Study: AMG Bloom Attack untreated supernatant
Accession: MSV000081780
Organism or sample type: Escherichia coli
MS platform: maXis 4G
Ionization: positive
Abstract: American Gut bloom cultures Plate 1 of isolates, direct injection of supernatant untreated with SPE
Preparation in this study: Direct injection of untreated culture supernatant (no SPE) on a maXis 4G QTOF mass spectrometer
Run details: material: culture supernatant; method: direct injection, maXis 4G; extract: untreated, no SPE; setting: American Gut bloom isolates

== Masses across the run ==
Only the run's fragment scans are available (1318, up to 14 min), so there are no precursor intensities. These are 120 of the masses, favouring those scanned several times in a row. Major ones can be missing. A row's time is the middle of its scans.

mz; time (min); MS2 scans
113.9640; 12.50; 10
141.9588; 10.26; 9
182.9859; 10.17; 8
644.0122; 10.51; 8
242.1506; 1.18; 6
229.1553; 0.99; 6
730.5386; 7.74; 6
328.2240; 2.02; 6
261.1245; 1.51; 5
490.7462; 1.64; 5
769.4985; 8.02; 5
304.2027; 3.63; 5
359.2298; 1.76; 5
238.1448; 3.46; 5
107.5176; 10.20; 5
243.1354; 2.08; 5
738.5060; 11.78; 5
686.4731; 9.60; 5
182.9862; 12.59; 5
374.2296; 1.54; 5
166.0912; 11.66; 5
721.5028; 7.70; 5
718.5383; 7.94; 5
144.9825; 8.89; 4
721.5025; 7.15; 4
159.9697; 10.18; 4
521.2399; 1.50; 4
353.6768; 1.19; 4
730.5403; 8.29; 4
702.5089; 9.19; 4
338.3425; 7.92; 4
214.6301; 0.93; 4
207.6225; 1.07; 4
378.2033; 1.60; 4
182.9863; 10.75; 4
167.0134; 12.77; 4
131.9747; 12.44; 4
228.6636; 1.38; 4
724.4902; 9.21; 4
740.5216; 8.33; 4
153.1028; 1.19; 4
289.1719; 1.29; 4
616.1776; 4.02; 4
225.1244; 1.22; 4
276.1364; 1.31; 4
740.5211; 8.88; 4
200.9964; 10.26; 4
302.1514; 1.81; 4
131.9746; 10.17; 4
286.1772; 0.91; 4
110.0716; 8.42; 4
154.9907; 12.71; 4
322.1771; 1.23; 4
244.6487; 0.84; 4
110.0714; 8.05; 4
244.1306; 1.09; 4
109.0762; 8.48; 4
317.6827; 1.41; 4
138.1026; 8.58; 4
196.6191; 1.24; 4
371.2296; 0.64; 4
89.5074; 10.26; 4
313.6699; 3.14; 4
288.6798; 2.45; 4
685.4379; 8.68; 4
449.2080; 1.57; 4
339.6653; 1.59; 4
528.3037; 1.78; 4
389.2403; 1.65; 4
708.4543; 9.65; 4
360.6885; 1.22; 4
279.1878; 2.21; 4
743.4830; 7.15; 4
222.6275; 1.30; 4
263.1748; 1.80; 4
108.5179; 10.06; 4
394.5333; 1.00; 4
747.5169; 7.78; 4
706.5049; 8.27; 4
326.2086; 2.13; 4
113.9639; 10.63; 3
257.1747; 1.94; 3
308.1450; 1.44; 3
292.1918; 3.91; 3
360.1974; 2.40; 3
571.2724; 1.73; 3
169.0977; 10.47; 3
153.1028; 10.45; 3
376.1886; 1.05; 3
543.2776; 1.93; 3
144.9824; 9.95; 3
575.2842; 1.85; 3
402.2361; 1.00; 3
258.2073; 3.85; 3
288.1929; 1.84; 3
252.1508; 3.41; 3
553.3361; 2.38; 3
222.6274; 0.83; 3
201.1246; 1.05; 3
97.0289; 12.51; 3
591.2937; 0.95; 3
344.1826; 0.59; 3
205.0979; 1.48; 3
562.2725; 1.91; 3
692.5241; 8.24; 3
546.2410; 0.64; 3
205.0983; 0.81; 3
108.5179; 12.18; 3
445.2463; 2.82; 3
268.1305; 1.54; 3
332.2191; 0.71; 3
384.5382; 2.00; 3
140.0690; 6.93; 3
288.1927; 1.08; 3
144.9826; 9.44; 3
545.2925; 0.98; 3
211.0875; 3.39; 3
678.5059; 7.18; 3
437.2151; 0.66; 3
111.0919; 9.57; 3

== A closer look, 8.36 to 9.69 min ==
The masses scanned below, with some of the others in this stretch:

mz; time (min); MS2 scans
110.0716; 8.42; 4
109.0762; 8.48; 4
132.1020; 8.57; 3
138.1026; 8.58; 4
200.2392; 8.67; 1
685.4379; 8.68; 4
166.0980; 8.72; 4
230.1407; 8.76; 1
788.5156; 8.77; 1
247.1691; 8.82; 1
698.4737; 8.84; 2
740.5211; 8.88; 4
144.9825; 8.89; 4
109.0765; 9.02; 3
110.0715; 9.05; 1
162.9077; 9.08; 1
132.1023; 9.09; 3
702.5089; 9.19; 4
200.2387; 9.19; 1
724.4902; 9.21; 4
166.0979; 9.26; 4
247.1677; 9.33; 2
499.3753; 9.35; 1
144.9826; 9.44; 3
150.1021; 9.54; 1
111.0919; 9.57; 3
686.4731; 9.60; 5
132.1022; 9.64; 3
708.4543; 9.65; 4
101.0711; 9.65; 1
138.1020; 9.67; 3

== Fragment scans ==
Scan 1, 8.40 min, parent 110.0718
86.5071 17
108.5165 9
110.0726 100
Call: The ion is C5H8N3+. This scan alone may not settle the call.

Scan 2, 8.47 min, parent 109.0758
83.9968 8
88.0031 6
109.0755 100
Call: Best ion formula, uncertain: C6H9N2+. This scan alone may not settle the call.

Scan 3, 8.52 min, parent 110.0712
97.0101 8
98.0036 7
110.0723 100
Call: Best ion formula, uncertain: C5H8N3+.

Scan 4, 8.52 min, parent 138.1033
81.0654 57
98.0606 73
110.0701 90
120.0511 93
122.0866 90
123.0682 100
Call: Best ion formula, uncertain: C7H12N3+. This scan alone may not settle the call.

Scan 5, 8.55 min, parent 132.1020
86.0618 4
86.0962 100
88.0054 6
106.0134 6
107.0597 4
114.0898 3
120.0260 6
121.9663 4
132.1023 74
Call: Losses from the precursor: CH2O2 to 86.0962. Ion C6H14NO2+, likely [M+H]+ of C6H13NO2; structure open. Estimated probability 0.85. Likely class: Carboxylic acids and derivatives. This scan alone may not settle the call.
Ranked candidates for C6H13NO2 [M+H]+: 27% Isoleucine, CCC(C)C(N)C(=O)O; 4% Leucine, CC(C)CC(N)C(=O)O; 69% none of these

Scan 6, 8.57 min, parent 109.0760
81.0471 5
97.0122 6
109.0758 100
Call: Best ion formula, uncertain: C6H9N2+. This scan alone may not settle the call.

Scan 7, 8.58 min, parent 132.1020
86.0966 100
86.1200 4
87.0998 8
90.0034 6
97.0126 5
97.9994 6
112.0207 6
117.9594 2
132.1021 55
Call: Losses from the precursor: CH2O2 to 86.0966. Ion C6H14NO2+, likely [M+H]+ of C6H13NO2; structure open. Estimated probability 0.92. Likely class: Carboxylic acids and derivatives. This scan alone may not settle the call.
Ranked candidates for C6H13NO2 [M+H]+: 44% Leucine, CC(C)CC(N)C(=O)O; 7% Isoleucine, CCC(C)C(N)C(=O)O; 49% none of these

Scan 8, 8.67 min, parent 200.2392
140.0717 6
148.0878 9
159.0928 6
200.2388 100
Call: Best ion formula, uncertain: C13H30N+. This scan alone may not settle the call.

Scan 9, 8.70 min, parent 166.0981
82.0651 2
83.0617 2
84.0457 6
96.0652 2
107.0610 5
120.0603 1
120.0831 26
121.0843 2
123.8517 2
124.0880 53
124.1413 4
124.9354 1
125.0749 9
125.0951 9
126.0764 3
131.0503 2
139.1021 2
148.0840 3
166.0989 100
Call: Losses from the precursor: C2H2O to 124.0880. The ion is C8H12N3O+. This scan alone may not settle the call.

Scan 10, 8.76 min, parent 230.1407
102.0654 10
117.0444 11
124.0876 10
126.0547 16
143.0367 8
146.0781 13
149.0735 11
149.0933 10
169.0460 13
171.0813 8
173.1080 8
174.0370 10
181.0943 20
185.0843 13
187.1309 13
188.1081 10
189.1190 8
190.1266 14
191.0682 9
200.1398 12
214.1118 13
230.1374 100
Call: Low-mass fragments fit 117.0444 C7H5N2+.

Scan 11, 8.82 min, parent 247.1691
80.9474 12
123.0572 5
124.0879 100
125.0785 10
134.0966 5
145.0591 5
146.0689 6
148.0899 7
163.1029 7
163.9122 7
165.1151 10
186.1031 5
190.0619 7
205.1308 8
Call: Possibly a dimer of the ion at 124.0879. Formula candidates: C16H23O2+, score 0.19.

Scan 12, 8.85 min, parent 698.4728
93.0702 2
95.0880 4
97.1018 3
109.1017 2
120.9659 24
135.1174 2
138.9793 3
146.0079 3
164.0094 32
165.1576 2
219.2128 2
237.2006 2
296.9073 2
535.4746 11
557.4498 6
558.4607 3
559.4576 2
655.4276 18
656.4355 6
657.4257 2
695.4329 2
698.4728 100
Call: Losses from the precursor: C2H8NO4P to 557.4498. Assigned product ions: 655.4276 C34H65NaO8P+, 535.4746 C34H63O4+, 164.0094 C2H8NNaO4P+. Ion C36H70NNaO8P+, likely [M+Na]+ of C36H70NO8P; structure open. Estimated probability 0.90. Likely class: Glycerophospholipids.

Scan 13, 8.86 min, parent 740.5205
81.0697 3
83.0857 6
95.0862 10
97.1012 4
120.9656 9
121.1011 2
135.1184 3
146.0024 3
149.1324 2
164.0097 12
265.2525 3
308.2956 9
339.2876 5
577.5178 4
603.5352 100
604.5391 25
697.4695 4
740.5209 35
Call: Probably PE 34:1, C39H76NO8P, as [M+Na]+. This ion alone may not settle the call. Estimated probability 0.76.

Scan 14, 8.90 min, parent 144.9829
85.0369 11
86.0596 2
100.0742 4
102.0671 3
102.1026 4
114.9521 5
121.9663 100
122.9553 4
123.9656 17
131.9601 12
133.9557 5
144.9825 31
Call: Likely inorganic or metal-containing ion. Estimated probability 0.80.

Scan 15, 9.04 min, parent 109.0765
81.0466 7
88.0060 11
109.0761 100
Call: Best ion formula, uncertain: C6H9N2+. This scan alone may not settle the call.

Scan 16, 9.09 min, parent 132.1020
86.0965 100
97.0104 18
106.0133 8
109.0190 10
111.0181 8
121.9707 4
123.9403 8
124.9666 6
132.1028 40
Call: Losses from the precursor: CH2O2 to 86.0965. [M+H]+ of C6H13NO2; a weak lead is Leucine, CC(C)CC(N)C(=O)O or something close to it. Estimated probability 0.50. Likely class: Carboxylic acids and derivatives.

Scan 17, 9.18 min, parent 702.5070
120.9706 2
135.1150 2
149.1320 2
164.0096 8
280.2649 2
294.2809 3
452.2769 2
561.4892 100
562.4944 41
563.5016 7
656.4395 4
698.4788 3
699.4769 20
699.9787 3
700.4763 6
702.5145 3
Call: Assigned product ions: 563.5016 C36H67O4+, 561.4892 C36H65O4+. PE 33:2, C38H72NO8P, [M+H]+; phosphatidylethanolamine by its class-specific fragments.

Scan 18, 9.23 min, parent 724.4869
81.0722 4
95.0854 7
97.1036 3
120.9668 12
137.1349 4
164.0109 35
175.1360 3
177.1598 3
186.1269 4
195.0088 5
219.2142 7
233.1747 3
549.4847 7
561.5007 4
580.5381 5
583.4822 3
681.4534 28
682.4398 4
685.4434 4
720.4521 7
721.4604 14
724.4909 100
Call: Comes out with scan 17, and the two masses fit one molecule, C38H72NO8P, as [M+H]+ there and [M+Na]+ here. So this ion is probably C38H72NNaO8P+.

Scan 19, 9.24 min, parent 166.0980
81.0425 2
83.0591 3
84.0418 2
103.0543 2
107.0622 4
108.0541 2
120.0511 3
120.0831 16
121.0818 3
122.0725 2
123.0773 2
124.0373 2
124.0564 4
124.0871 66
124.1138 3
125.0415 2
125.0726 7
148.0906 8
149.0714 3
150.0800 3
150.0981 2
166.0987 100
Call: Losses from the precursor: C2H2O to 124.0871. Ion C8H12N3O+, likely [M+H]+ of C8H11N3O; structure open. This scan alone may not settle the call. Estimated probability 0.88.
Ranked candidates for C8H11N3O [M+H]+: 10% N-(2,4-diaminophenyl)acetamide, CC(=O)Nc1ccc(N)cc1N; 90% none of these

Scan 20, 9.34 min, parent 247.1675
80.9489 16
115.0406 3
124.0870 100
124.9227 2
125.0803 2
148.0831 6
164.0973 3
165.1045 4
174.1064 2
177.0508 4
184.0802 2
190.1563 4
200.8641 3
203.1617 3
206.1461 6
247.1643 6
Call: Best ion formula, uncertain: C12H19N6+. This scan alone may not settle the call. Estimated probability 0.90.

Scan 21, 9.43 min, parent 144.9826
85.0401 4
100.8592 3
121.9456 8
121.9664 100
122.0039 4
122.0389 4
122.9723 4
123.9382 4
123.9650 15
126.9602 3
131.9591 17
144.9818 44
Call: Likely inorganic or metal-containing ion. Estimated probability 0.80.

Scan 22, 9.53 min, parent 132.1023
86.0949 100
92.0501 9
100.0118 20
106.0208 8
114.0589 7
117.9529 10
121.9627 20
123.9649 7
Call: The ion is C6H14NO2+. This scan alone may not settle the call.

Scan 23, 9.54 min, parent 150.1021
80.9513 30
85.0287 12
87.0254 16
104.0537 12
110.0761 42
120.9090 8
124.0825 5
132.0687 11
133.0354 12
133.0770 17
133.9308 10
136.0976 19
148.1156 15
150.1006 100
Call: Low-mass fragments fit 136.0976 C5H14NO3+.

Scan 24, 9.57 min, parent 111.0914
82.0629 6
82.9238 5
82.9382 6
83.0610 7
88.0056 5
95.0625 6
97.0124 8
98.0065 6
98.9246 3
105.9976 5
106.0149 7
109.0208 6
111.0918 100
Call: Losses from the precursor: C2H4 to 83.0610. The ion is C6H11N2+. This scan alone may not settle the call.

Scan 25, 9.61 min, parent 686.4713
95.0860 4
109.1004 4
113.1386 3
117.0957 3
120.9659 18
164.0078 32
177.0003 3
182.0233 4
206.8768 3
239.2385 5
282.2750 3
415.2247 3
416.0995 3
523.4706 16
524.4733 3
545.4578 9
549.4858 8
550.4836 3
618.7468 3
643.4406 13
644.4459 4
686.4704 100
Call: Assigned ions: 549.4858 C33H66NaO4+, 164.0078 C2H8NNaO4P+. Probably PE 30:0, C35H70NO8P, as [M+Na]+. Estimated probability 0.75.

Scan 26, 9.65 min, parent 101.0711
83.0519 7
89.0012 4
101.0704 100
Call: Best ion formula, uncertain: C4H9N2O+.

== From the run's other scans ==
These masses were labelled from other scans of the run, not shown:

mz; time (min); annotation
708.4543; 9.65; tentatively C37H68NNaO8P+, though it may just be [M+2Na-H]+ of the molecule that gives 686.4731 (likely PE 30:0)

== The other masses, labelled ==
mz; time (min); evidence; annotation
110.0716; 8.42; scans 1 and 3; probably C5H8N3+
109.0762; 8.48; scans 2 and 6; tentatively C6H9N2+
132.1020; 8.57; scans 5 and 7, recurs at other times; probably C6H13NO2 [M+H]+ (perhaps background, or a peak's tail)
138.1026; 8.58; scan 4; tentatively C7H12N3+
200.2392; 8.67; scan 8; tentatively C13H30N+
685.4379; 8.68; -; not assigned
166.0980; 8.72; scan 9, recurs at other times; probably C8H12N3O+ (perhaps background, or a peak's tail)
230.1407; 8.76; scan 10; not assigned
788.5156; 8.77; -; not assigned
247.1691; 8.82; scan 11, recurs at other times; not assigned (perhaps background, or a peak's tail)
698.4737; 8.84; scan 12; probably C36H70NO8P [M+Na]+
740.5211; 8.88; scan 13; likely PE 34:1, C39H76NO8P [M+Na]+
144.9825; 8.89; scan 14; probably an inorganic or metal-containing ion
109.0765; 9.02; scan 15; tentatively C6H9N2+
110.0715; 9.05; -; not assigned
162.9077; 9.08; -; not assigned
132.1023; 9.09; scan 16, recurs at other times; tentatively Leucine or an isomer, C6H13NO2 [M+H]+ (perhaps background, or a peak's tail)
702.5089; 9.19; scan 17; PE 33:2, C38H72NO8P [M+H]+
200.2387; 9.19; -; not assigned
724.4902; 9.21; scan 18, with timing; probably [M+Na]+ of the molecule that gives 702.5089 (PE 33:2)
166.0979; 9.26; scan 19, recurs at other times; probably C8H11N3O [M+H]+ (perhaps background, or a peak's tail)
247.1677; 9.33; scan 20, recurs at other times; tentatively C12H19N6+ (perhaps background, or a peak's tail)
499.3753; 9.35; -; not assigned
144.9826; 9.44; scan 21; probably an inorganic or metal-containing ion
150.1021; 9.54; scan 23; not assigned
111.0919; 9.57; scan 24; probably C6H11N2+
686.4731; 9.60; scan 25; likely PE 30:0, C35H70NO8P [M+Na]+
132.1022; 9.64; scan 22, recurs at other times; probably C6H14NO2+ (perhaps background, or a peak's tail)
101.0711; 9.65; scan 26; tentatively C4H9N2O+
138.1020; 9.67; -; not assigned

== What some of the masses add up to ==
- At 9.19 min, 2 masses probably come from one molecule, PE 33:2 (C38H72NO8P): 702.5089 [M+H]+ and 724.4902 [M+Na]+.